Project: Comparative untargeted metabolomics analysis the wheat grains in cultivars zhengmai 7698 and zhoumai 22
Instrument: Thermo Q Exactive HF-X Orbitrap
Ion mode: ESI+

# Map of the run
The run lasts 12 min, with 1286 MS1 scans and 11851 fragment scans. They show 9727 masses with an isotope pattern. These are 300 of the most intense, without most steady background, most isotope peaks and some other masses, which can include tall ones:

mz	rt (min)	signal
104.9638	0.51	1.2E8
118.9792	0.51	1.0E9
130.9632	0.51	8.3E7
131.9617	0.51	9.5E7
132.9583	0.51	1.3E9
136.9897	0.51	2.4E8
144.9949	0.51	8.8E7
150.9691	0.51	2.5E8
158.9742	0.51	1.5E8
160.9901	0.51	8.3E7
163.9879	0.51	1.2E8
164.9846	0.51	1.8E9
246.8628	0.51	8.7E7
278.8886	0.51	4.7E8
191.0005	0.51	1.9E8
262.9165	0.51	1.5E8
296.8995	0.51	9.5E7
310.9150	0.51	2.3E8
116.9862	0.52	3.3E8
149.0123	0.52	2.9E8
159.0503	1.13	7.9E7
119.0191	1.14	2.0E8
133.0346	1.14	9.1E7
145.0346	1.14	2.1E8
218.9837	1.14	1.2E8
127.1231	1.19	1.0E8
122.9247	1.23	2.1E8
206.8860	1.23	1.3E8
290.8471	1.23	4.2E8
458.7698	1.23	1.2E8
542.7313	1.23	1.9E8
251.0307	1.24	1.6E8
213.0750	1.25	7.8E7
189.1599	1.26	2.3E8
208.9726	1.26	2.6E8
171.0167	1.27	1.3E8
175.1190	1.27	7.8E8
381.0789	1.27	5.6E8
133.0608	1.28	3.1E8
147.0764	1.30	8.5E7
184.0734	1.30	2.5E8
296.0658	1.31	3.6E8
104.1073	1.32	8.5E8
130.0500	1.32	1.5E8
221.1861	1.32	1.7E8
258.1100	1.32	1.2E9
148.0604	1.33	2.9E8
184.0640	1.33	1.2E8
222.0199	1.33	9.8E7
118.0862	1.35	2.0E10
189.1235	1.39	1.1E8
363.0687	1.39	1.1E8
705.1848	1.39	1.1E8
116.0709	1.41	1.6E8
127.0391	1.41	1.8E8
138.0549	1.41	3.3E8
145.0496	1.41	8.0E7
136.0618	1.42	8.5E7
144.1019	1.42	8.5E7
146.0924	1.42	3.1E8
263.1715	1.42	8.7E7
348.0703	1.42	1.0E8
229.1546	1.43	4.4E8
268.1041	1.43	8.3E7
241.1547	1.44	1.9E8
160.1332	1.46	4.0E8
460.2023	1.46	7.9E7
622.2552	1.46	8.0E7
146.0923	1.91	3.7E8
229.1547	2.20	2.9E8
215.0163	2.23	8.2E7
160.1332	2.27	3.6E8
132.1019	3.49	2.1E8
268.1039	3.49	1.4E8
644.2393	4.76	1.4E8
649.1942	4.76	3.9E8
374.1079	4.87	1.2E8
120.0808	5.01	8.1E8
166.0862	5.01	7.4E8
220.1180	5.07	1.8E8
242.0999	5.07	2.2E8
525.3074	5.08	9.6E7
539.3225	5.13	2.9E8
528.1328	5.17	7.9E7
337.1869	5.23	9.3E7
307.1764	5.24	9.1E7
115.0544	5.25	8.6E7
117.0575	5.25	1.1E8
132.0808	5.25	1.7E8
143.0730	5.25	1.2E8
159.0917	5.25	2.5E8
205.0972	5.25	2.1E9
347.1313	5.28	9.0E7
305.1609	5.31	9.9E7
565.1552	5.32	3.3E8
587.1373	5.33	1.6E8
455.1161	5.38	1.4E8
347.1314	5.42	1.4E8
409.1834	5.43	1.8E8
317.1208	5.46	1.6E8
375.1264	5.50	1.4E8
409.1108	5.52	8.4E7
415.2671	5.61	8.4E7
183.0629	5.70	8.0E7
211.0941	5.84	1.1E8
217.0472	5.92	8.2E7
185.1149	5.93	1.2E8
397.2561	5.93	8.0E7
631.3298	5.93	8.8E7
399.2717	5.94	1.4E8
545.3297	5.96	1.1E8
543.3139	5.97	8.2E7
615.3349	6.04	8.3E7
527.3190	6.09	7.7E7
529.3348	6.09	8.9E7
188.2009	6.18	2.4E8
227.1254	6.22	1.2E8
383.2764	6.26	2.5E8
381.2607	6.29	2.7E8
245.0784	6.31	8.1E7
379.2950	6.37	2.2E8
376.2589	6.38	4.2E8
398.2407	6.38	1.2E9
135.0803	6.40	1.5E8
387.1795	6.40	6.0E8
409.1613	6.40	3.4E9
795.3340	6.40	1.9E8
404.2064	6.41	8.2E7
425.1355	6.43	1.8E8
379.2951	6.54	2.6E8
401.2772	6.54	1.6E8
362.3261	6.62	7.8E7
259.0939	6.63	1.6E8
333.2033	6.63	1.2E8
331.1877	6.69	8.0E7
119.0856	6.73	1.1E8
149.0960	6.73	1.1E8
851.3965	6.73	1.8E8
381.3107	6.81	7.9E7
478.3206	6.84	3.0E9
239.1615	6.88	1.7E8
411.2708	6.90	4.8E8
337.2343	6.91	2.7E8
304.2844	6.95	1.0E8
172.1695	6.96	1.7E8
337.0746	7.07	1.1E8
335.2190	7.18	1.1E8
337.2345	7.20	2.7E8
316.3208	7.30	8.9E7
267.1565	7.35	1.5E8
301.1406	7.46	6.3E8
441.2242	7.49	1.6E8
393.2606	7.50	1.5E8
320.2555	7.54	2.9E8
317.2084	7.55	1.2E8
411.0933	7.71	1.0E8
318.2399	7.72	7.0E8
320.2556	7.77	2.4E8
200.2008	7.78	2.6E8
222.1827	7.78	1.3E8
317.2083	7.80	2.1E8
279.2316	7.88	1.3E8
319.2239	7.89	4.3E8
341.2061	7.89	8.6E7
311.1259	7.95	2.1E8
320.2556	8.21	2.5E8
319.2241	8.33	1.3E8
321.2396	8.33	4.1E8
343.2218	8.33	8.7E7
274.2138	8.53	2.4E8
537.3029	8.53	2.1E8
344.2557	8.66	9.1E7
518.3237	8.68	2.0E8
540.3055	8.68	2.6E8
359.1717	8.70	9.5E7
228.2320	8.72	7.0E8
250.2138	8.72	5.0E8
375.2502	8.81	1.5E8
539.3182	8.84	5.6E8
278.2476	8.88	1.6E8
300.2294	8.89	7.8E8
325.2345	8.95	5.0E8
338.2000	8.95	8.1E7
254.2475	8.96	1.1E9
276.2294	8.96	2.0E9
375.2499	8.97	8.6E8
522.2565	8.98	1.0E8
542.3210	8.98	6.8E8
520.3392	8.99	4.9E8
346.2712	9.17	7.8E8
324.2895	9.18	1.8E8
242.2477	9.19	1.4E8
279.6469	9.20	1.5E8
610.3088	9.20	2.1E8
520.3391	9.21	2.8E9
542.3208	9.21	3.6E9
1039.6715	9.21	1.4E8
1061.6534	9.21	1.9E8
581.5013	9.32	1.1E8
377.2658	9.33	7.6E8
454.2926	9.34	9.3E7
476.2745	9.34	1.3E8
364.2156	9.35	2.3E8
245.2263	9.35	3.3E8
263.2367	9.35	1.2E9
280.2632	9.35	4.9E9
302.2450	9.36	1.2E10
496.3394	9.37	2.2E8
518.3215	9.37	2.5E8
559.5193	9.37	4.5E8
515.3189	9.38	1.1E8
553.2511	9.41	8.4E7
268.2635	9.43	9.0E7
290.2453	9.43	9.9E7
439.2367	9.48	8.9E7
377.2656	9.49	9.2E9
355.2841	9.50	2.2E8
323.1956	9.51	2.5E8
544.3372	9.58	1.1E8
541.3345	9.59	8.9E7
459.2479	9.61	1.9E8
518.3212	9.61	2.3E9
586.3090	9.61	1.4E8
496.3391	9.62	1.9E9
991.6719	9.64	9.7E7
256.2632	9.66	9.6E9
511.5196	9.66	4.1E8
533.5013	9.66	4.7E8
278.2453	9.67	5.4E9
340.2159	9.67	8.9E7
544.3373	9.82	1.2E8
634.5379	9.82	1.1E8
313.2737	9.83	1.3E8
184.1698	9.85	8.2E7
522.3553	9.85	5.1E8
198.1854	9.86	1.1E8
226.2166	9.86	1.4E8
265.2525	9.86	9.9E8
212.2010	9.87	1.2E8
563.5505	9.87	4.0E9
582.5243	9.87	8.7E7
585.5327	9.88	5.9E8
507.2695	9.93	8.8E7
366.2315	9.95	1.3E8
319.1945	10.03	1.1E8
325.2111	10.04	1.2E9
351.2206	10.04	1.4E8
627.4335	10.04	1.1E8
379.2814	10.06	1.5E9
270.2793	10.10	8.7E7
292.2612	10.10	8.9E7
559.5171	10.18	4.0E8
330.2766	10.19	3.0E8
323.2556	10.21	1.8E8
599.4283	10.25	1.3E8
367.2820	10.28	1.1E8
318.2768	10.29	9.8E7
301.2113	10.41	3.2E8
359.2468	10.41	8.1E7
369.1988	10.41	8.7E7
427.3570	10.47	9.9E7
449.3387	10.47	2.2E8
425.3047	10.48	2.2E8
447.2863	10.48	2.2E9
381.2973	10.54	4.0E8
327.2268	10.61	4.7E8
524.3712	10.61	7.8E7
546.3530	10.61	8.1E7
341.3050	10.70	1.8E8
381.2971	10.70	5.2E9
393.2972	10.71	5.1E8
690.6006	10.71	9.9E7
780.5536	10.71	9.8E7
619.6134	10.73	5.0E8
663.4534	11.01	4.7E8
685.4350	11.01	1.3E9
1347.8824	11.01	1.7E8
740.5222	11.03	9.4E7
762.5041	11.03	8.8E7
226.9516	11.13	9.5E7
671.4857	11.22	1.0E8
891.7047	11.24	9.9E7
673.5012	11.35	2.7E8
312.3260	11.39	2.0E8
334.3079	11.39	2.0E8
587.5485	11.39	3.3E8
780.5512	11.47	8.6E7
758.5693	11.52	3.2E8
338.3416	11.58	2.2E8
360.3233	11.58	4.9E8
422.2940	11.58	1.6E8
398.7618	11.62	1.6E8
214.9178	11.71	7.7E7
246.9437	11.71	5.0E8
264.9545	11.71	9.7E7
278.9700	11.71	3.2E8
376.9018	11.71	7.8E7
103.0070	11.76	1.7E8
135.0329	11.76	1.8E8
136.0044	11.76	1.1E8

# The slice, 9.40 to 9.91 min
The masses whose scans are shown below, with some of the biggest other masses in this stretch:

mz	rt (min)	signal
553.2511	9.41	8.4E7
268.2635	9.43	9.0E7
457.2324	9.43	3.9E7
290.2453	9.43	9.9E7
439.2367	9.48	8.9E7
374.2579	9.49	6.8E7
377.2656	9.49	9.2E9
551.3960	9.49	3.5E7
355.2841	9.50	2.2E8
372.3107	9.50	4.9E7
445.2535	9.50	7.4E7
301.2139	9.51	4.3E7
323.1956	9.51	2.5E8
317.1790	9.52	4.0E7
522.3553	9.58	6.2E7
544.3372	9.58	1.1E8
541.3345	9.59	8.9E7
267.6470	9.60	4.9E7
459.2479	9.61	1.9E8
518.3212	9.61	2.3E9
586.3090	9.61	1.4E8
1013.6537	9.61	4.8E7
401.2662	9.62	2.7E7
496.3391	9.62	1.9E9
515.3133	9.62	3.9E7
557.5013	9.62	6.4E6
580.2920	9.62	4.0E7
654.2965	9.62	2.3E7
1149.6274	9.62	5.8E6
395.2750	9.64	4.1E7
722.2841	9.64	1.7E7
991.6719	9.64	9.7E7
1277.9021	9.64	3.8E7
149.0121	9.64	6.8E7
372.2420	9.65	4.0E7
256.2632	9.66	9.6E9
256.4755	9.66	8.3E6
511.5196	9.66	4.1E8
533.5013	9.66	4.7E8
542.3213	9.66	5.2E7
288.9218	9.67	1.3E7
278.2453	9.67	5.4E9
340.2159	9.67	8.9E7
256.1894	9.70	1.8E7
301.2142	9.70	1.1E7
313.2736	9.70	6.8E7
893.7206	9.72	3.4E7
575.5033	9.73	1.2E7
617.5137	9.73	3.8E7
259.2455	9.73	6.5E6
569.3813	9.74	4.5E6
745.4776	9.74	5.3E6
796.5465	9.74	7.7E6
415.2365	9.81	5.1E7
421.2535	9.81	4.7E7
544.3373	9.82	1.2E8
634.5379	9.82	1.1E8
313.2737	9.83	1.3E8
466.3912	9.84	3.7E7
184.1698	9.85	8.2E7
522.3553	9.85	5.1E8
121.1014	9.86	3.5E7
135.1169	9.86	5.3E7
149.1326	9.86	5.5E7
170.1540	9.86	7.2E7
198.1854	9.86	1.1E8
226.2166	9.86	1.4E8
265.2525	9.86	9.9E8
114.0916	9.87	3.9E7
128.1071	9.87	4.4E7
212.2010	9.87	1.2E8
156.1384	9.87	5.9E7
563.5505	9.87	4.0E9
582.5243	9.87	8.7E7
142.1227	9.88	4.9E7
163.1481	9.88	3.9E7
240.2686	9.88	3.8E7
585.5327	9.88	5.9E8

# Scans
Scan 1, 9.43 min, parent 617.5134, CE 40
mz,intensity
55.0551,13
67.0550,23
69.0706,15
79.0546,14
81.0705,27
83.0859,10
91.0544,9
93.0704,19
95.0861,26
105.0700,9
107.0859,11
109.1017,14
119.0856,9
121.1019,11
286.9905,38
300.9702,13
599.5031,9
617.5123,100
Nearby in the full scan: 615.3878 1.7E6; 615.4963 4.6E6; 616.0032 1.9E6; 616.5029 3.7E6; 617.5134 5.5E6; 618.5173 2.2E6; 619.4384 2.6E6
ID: Ion formula probably C39H69O5+. (p = 0.70).
Peak formulas, by exact mass: 617.5123 = C39H69O5+ (precursor) | 599.5031 = C39H67O4+ (loss of H2O) | 121.1019 = C9H13+ | 119.0856 = C9H11+ | 109.1017 = C8H13+ | 107.0859 = C8H11+ | 105.0700 = C8H9+ | 95.0861 = C7H11+ | 93.0704 = C7H9+ | 91.0544 = C7H7+ | 83.0859 = C6H11+ | 81.0705 = C6H9+ | 79.0546 = C6H7+ | 69.0706 = C5H9+ | 67.0550 = C5H7+ | 55.0551 = C4H7+

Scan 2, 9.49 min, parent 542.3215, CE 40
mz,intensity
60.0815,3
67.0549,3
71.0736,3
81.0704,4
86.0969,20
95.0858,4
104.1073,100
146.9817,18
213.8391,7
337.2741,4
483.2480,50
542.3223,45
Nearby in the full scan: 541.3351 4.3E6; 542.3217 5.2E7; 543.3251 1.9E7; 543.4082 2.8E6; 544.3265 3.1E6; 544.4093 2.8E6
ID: Ion C26H50NNaO7P+, likely [M+Na]+ of C26H50NO7P; structure open. (p = 0.97). Class: Glycerophospholipids.
Peak formulas, by exact mass: 542.3223 = C26H50NNaO7P+ (precursor) | 483.2480 = C23H41NaO7P+ (loss of C3H9N) | 337.2741 = C21H37O3+ | 146.9817 = C2H5NaO4P+ | 104.1073 = C5H14NO+ | 86.0969 = C5H12N+ | 81.0704 = C6H9+

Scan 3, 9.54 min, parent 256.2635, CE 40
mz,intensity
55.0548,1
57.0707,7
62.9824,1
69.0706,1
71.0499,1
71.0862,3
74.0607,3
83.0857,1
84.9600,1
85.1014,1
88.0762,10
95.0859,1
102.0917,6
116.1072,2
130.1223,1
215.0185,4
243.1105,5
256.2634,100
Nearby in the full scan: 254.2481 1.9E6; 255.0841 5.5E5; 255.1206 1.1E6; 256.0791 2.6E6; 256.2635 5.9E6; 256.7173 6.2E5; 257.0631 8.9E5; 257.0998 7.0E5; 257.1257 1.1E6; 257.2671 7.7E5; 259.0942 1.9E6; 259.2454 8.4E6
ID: [M+H]+ of C16H33NO; probably Palmitamide, CCCCCCCCCCCCCCCC(N)=O or a near isomer. (p = 0.85). Class: Fatty Acyls.
Peak formulas, by exact mass: 256.2634 = C16H34NO+ (precursor) | 130.1223 = C7H16NO+ | 116.1072 = C6H14NO+ | 102.0917 = C5H12NO+ | 95.0859 = C7H11+ | 88.0762 = C4H10NO+ | 85.1014 = C6H13+ | 83.0857 = C6H11+ | 74.0607 = C3H8NO+ | 71.0862 = C5H11+ | 71.0499 = C4H7O+ | 69.0706 = C5H9+ | 57.0707 = C4H9+ | 55.0548 = C4H7+

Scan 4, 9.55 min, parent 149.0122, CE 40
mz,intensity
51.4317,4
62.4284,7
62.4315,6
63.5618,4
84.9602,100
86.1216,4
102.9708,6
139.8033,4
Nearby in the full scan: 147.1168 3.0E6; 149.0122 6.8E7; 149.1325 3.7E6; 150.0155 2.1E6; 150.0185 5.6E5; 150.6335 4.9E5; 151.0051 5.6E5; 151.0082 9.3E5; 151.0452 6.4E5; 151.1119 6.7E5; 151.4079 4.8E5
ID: Probably not a sample metabolite as such: calcium adduct ion, CaC3H9O4+. A better scan would help confirm this. (p = 0.94)

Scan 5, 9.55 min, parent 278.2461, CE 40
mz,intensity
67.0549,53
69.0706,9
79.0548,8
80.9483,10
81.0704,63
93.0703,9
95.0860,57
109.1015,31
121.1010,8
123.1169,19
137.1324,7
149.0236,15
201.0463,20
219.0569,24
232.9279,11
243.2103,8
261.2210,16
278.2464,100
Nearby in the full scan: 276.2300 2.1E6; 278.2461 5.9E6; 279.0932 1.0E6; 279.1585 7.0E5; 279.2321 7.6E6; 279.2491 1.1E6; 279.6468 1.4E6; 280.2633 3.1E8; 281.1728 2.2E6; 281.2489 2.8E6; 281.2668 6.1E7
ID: Appears at about the same time as scan 3, and together they fit one molecule, C16H33NO, as [M+H]+ there and [M+Na]+ here. [M+Na]+ of C16H33NO; probably Palmitamide, CCCCCCCCCCCCCCCC(N)=O or a near isomer. (p = 0.81). Class: Fatty Acyls. This ion alone may not settle the call.
Peak formulas, by exact mass: 278.2464 = C16H33NNaO+ (precursor) | 137.1324 = C10H17+ | 123.1169 = C9H15+ | 121.1010 = C9H13+ | 109.1015 = C8H13+ | 95.0860 = C7H11+ | 93.0703 = C7H9+ | 81.0704 = C6H9+ | 79.0548 = C6H7+ | 69.0706 = C5H9+ | 67.0549 = C5H7+

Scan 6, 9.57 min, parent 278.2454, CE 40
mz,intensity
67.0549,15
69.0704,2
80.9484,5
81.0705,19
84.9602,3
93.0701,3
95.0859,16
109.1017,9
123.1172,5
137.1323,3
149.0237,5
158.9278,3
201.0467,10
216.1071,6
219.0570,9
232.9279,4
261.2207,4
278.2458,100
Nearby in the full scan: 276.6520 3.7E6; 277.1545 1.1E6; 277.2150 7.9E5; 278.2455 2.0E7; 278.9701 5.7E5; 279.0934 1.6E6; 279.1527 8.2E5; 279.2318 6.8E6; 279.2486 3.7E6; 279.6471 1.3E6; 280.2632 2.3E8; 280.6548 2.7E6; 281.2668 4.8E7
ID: Comes out with scan 3, and the two masses fit one molecule, C16H33NO, as [M+H]+ there and [M+Na]+ here. [M+Na]+ of C16H33NO; probably Palmitamide, CCCCCCCCCCCCCCCC(N)=O or a near isomer. (p = 0.82). Class: Fatty Acyls. This ion alone may not settle the call.
Peak formulas, by exact mass: 278.2458 = C16H33NNaO+ (precursor) | 137.1323 = C10H17+ | 123.1172 = C9H15+ | 109.1017 = C8H13+ | 95.0859 = C7H11+ | 93.0701 = C7H9+ | 81.0705 = C6H9+ | 69.0704 = C5H9+ | 67.0549 = C5H7+

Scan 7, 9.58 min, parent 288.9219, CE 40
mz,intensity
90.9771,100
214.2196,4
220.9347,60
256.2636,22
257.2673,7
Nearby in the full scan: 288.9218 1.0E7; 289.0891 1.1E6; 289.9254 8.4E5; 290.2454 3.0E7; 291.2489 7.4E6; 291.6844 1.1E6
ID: Reads as inorganic or metal-containing ion. (p = 0.80)

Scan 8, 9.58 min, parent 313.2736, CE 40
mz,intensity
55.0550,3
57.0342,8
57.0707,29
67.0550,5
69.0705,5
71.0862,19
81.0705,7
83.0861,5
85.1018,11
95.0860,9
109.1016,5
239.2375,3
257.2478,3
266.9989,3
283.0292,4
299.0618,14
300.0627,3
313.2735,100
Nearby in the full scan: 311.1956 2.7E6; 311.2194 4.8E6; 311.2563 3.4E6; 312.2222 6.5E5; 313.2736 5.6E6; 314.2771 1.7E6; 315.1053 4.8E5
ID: Likely the lipid MG 16:0 (C19H38O4, [M+H-H2O]+). (p = 0.74).
Peak formulas, by exact mass: 313.2735 = C19H37O3+ (precursor) | 257.2478 = C16H33O2+ (loss of C3H4O) | 239.2375 = C16H31O+ (loss of C3H6O2) | 109.1016 = C8H13+ | 95.0860 = C7H11+ | 85.1018 = C6H13+ | 83.0861 = C6H11+ | 81.0705 = C6H9+ | 71.0862 = C5H11+ | 69.0705 = C5H9+ | 67.0550 = C5H7+ | 57.0707 = C4H9+ | 57.0342 = C3H5O+ | 55.0550 = C4H7+

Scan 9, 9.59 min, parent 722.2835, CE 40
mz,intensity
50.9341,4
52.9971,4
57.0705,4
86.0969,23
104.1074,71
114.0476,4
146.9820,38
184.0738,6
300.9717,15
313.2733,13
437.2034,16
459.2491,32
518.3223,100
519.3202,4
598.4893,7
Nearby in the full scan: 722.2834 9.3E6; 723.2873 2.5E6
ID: By mass alone: 104.1074 C5H14NO+, 86.0969 C5H12N+.

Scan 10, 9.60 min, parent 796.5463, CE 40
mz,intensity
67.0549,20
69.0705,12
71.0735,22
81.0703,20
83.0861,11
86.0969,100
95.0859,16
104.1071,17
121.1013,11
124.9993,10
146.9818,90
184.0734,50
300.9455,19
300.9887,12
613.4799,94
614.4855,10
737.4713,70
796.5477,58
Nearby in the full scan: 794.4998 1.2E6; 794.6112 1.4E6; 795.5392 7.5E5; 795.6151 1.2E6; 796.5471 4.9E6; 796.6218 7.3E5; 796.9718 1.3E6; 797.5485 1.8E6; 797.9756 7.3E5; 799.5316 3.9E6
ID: Likely the lipid PC 34:2;O (C42H80NO9P, [M+Na]+). (p = 0.82).
Peak formulas, by exact mass: 796.5477 = C42H80NNaO9P+ (precursor) | 146.9818 = C2H5NaO4P+ | 121.1013 = C9H13+ | 104.1071 = C5H14NO+ | 95.0859 = C7H11+ | 86.0969 = C5H12N+ | 83.0861 = C6H11+ | 81.0703 = C6H9+ | 69.0705 = C5H9+ | 67.0549 = C5H7+

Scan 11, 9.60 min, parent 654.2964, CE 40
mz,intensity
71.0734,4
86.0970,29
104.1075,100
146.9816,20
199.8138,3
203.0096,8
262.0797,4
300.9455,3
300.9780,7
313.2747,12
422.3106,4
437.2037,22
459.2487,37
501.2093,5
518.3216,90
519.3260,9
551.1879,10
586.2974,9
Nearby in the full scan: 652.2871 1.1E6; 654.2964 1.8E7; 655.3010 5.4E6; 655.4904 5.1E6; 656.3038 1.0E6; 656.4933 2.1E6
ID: By mass alone: 104.1075 C5H14NO+, 86.0970 C5H12N+.

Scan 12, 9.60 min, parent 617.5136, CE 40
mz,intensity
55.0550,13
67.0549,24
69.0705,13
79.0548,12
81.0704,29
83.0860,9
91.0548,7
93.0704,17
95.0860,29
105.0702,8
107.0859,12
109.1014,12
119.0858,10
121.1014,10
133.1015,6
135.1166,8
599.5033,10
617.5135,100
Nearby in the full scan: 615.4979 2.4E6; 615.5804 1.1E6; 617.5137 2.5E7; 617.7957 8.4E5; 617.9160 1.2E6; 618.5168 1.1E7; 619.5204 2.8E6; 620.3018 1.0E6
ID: Ion formula probably C39H69O5+. (p = 0.70).
Peak formulas, by exact mass: 617.5135 = C39H69O5+ (precursor) | 599.5033 = C39H67O4+ (loss of H2O) | 135.1166 = C10H15+ | 133.1015 = C10H13+ | 121.1014 = C9H13+ | 119.0858 = C9H11+ | 109.1014 = C8H13+ | 107.0859 = C8H11+ | 105.0702 = C8H9+ | 95.0860 = C7H11+ | 93.0704 = C7H9+ | 91.0548 = C7H7+ | 83.0860 = C6H11+ | 81.0704 = C6H9+ | 79.0548 = C6H7+ | 69.0705 = C5H9+ | 67.0549 = C5H7+ | 55.0550 = C4H7+

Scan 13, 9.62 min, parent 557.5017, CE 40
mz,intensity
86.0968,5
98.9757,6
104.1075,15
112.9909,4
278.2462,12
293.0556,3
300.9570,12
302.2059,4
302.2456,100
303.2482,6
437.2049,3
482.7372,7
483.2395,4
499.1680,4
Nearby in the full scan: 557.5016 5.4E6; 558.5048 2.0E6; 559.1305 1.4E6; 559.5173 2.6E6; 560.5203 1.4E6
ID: By mass alone: 104.1075 C5H14NO+, 86.0968 C5H12N+.

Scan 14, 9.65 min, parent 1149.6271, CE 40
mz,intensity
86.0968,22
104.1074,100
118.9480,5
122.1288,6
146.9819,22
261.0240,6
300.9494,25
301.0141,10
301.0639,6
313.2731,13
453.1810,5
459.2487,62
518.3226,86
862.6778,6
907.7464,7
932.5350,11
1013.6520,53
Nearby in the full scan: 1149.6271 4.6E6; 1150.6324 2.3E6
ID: By mass alone: 104.1074 C5H14NO+, 86.0968 C5H12N+.

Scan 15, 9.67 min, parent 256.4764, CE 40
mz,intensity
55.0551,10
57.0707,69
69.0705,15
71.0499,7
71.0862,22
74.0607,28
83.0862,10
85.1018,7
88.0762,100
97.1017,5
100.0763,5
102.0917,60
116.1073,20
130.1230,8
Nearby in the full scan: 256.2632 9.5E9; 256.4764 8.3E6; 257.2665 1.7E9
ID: No annotation. The spectrum may be mixed.

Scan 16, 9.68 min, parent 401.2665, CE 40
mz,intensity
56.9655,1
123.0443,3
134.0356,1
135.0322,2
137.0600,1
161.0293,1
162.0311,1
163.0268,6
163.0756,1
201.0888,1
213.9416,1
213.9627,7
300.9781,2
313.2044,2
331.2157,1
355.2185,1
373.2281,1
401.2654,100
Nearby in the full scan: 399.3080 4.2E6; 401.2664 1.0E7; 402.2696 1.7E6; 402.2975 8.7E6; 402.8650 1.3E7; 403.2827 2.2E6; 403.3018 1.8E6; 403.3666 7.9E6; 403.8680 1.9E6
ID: By mass alone: 123.0443 C7H7O2+.

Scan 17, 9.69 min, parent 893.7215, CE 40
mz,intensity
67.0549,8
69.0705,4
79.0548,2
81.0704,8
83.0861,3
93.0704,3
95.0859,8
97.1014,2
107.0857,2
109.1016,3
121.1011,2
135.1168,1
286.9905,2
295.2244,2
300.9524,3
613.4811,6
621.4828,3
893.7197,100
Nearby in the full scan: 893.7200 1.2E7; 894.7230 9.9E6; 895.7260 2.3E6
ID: Ion formula probably C55H98NaO7+.
Peak formulas, by exact mass: 893.7197 = C55H98NaO7+ (precursor) | 613.4811 = C37H66NaO5+ | 295.2244 = C16H32NaO3+ | 135.1168 = C10H15+ | 121.1011 = C9H13+ | 109.1016 = C8H13+ | 107.0857 = C8H11+ | 97.1014 = C7H13+ | 95.0859 = C7H11+ | 93.0704 = C7H9+ | 83.0861 = C6H11+ | 81.0704 = C6H9+ | 79.0548 = C6H7+ | 69.0705 = C5H9+ | 67.0549 = C5H7+

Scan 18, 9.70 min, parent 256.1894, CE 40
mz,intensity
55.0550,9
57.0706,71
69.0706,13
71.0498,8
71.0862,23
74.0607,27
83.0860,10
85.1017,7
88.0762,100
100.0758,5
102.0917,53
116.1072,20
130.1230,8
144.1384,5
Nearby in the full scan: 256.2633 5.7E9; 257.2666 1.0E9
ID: By mass alone: 130.1230 C7H16NO+, 116.1072 C6H14NO+, 102.0917 C5H12NO+, 88.0762 C4H10NO+, 85.1017 C6H13+, 83.0860 C6H11+, 74.0607 C3H8NO+, 71.0862 C5H11+, 57.0706 C4H9+, 55.0550 C4H7+. The spectrum may be mixed.

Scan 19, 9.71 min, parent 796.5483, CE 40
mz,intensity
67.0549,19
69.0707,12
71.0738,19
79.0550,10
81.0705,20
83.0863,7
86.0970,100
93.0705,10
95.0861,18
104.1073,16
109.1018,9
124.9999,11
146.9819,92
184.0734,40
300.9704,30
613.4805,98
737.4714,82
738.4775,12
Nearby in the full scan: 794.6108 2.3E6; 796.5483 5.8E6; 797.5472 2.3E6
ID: Likely the lipid PC 34:2;O (C42H80NO9P, [M+Na]+). (p = 0.82).
Peak formulas, by exact mass: 146.9819 = C2H5NaO4P+ | 109.1018 = C8H13+ | 104.1073 = C5H14NO+ | 95.0861 = C7H11+ | 93.0705 = C7H9+ | 86.0970 = C5H12N+ | 83.0863 = C6H11+ | 81.0705 = C6H9+ | 79.0550 = C6H7+ | 69.0707 = C5H9+ | 67.0549 = C5H7+

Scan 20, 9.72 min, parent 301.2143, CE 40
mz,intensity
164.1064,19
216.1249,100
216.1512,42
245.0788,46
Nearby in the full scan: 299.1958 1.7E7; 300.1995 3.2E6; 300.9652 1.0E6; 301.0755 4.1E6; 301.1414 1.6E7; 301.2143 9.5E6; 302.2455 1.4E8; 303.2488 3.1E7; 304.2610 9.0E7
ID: Composition C18H30NaO2+; not identified further. This ion alone may not settle the call. The spectrum may be mixed.

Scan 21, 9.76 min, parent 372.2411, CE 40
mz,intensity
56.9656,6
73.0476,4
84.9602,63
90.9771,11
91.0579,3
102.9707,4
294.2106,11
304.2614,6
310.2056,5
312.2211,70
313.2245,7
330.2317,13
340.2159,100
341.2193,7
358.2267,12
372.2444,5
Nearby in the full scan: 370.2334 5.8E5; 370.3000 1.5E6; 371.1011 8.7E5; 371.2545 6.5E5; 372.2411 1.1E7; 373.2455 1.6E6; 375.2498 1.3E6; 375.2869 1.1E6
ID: Losses from the precursor: CH4O to 340.2159, C2H2O to 330.2317, C2H4O2 to 312.2211.

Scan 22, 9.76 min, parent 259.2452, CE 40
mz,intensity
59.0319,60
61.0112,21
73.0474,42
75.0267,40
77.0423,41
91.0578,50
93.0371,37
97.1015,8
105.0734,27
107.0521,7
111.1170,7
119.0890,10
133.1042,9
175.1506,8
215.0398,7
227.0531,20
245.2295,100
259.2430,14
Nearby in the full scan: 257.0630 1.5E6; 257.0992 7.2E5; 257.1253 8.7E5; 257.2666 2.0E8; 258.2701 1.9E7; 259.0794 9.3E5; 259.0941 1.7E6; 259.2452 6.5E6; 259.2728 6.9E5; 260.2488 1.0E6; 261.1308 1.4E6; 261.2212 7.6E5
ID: No annotation.

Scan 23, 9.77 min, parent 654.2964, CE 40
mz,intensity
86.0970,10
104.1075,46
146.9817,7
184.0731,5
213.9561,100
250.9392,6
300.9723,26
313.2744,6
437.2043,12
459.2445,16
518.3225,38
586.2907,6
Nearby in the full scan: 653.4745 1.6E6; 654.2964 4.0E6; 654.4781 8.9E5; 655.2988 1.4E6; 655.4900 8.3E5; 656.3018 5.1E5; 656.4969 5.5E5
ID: By mass alone: 104.1075 C5H14NO+, 86.0970 C5H12N+.

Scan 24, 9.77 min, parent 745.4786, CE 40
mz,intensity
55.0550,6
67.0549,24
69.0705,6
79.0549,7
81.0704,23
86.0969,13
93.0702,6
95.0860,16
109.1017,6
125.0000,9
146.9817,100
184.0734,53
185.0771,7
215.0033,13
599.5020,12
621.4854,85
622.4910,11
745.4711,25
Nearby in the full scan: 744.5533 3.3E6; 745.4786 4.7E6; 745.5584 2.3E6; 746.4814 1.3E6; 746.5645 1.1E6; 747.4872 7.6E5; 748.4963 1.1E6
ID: By mass alone: 109.1017 C8H13+, 95.0860 C7H11+, 93.0702 C7H9+, 86.0969 C5H12N+, 81.0704 C6H9+, 79.0549 C6H7+, 69.0705 C5H9+, 67.0549 C5H7+, 55.0550 C4H7+.

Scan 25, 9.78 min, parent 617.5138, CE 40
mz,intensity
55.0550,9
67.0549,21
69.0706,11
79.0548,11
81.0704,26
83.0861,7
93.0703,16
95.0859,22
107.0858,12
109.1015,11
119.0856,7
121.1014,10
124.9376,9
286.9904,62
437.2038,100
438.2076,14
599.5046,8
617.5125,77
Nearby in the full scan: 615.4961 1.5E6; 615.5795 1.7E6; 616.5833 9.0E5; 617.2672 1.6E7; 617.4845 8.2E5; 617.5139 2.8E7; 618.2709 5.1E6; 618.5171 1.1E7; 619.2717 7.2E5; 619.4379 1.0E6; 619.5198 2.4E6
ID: Ion formula probably C39H69O5+.

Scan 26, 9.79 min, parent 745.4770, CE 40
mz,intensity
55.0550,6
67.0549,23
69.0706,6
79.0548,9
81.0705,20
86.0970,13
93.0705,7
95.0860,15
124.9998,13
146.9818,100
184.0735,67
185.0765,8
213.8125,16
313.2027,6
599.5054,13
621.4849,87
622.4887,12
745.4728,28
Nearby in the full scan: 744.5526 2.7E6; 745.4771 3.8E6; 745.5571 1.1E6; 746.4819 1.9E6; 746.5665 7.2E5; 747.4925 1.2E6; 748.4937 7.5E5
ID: By mass alone: 95.0860 C7H11+, 93.0705 C7H9+, 86.0970 C5H12N+, 81.0705 C6H9+, 79.0548 C6H7+, 69.0706 C5H9+, 67.0549 C5H7+.

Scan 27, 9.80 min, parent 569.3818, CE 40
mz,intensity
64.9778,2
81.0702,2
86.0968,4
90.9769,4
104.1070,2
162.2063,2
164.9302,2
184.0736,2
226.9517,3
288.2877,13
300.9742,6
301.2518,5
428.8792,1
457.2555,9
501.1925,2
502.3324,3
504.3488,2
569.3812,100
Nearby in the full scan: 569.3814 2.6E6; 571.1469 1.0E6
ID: By mass alone: 104.1070 C5H14NO+, 86.0968 C5H12N+, 81.0702 C6H9+.

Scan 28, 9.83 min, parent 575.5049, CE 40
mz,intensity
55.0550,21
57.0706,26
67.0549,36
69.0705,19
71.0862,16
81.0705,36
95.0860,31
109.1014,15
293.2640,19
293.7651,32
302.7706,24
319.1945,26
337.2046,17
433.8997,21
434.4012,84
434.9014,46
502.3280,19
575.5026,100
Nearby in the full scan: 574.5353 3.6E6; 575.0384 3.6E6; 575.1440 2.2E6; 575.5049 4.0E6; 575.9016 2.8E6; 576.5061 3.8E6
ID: By mass alone: 109.1014 C8H13+, 95.0860 C7H11+, 81.0705 C6H9+, 71.0862 C5H11+, 69.0705 C5H9+, 67.0549 C5H7+, 57.0706 C4H9+, 55.0550 C4H7+. The spectrum may be mixed.

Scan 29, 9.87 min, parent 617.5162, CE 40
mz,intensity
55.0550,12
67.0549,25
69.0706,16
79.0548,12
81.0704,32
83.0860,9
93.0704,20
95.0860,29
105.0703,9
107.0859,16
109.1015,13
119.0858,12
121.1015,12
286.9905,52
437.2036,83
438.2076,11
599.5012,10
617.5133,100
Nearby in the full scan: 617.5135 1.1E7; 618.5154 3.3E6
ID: Ion formula probably C39H69O5+. (p = 0.70).
Peak formulas, by exact mass: 617.5133 = C39H69O5+ (precursor) | 121.1015 = C9H13+ | 119.0858 = C9H11+ | 109.1015 = C8H13+ | 107.0859 = C8H11+ | 105.0703 = C8H9+ | 95.0860 = C7H11+ | 93.0704 = C7H9+ | 83.0860 = C6H11+ | 81.0704 = C6H9+ | 79.0548 = C6H7+ | 69.0706 = C5H9+ | 67.0549 = C5H7+ | 55.0550 = C4H7+

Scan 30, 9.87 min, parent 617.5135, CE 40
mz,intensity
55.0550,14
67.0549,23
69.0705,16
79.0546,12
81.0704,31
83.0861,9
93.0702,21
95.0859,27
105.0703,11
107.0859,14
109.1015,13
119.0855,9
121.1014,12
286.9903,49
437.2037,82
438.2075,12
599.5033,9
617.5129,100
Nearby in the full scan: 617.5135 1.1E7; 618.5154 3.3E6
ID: Ion formula probably C39H69O5+. (p = 0.70).
Peak formulas, by exact mass: 617.5129 = C39H69O5+ (precursor) | 599.5033 = C39H67O4+ (loss of H2O) | 121.1014 = C9H13+ | 119.0855 = C9H11+ | 109.1015 = C8H13+ | 107.0859 = C8H11+ | 105.0703 = C8H9+ | 95.0859 = C7H11+ | 93.0702 = C7H9+ | 83.0861 = C6H11+ | 81.0704 = C6H9+ | 79.0546 = C6H7+ | 69.0705 = C5H9+ | 67.0549 = C5H7+ | 55.0550 = C4H7+

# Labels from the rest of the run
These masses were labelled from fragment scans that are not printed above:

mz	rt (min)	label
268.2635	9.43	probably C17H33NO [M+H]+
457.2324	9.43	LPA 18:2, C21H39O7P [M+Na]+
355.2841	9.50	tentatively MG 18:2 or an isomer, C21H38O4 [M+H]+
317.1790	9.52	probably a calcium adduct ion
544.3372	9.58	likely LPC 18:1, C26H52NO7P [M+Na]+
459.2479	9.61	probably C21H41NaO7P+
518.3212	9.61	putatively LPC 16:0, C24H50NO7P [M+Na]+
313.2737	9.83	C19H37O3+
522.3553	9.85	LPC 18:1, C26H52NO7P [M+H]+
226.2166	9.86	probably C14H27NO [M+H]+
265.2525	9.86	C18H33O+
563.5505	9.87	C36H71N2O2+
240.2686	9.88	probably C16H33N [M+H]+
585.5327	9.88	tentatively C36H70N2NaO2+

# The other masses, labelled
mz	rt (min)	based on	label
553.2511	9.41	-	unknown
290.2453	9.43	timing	probably [M+Na]+ of the molecule that gives 268.2635 (C17H33NO)
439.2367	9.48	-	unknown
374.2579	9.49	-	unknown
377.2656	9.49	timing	probably [M+Na]+ of the molecule that gives 355.2841 (tentatively MG 18:2 or an isomer)
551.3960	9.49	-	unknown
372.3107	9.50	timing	probably [M+NH4]+ of the molecule that gives 355.2841 (tentatively MG 18:2 or an isomer)
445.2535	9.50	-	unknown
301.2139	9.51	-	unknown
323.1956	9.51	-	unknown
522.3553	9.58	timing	probably [M+H]+ of the molecule that gives 544.3372 (likely LPC 18:1)
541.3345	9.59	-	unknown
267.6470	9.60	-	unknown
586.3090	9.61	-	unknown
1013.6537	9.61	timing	probably [2M+Na]+ of the molecule that gives 518.3212 (putatively LPC 16:0)
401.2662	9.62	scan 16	unknown
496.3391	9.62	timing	probably [M+H]+ of the molecule that gives 518.3212 (putatively LPC 16:0)
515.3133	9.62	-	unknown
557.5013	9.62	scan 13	unknown
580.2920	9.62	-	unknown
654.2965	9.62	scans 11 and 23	unknown
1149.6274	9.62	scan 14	unknown
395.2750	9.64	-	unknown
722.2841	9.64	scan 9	unknown
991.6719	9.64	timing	probably [2M+H]+ of the molecule that gives 518.3212 (putatively LPC 16:0)
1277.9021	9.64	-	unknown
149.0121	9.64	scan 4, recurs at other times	probably a calcium adduct ion (perhaps background, or a peak's tail)
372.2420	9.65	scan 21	unknown
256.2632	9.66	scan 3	likely Palmitamide or an isomer, C16H33NO [M+H]+, usually a lab contaminant
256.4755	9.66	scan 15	unknown
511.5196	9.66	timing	probably [2M+H]+ of the molecule that gives 256.2632 (likely Palmitamide or an isomer), usually a lab contaminant
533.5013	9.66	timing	probably [2M+Na]+ of the molecule that gives 256.2632 (likely Palmitamide or an isomer), usually a lab contaminant
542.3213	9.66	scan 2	probably C26H50NO7P [M+Na]+
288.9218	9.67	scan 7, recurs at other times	probably an inorganic or metal-containing ion (perhaps background, or a peak's tail)
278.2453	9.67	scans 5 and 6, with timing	probably [M+Na]+ of the molecule that gives 256.2632 (likely Palmitamide or an isomer), usually a lab contaminant
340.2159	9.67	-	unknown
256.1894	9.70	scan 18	unknown
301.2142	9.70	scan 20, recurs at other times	probably C18H30NaO2+ (the spectrum may be mixed) (perhaps background, or a peak's tail)
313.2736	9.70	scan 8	likely MG 16:0, C19H38O4 [M+H-H2O]+
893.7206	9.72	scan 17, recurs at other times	tentatively C55H98NaO7+ (perhaps background, or a peak's tail)
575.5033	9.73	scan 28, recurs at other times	unknown (perhaps background, or a peak's tail)
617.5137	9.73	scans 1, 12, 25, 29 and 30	tentatively C39H69O5+
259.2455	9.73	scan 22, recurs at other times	unknown (perhaps background, or a peak's tail)
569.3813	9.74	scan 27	unknown
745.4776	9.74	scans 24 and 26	unknown
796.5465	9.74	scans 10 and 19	likely PC 34:2;O, C42H80NO9P [M+Na]+
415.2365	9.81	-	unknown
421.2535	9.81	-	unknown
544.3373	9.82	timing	probably [M+Na]+ of the molecule that gives 522.3553 (LPC 18:1)
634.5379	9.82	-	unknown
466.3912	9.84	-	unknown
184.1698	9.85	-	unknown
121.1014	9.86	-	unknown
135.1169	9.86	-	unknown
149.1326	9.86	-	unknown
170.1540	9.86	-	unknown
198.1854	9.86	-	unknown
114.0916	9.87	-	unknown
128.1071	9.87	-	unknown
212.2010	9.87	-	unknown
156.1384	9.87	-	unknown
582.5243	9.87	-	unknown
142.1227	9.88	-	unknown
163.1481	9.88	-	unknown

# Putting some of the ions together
- At 9.43 min, 2 masses probably come from one molecule, C17H33NO: 268.2635 [M+H]+ and 290.2453 [M+Na]+.
- At 9.50 min, 3 masses probably come from one molecule, tentatively MG 18:2 or an isomer (C21H38O4): 355.2841 [M+H]+, 377.2656 [M+Na]+ and 372.3107 [M+NH4]+.
- At 9.58 min, 2 masses probably come from one molecule, likely LPC 18:1 (C26H52NO7P): 544.3372 [M+Na]+ and 522.3553 [M+H]+.
- At 9.61 min, 4 masses probably come from one molecule, putatively LPC 16:0 (C24H50NO7P): 518.3212 [M+Na]+, 496.3391 [M+H]+, 991.6719 [2M+H]+ and 1013.6537 [2M+Na]+.
- At 9.66 min, 4 masses probably come from one molecule, likely Palmitamide or an isomer (C16H33NO), usually a lab contaminant: 256.2632 [M+H]+, 278.2453 [M+Na]+, 511.5196 [2M+H]+ and 533.5013 [2M+Na]+.
- At 9.85 min, 2 masses probably come from one molecule, LPC 18:1 (C26H52NO7P): 522.3553 [M+H]+ and 544.3373 [M+Na]+.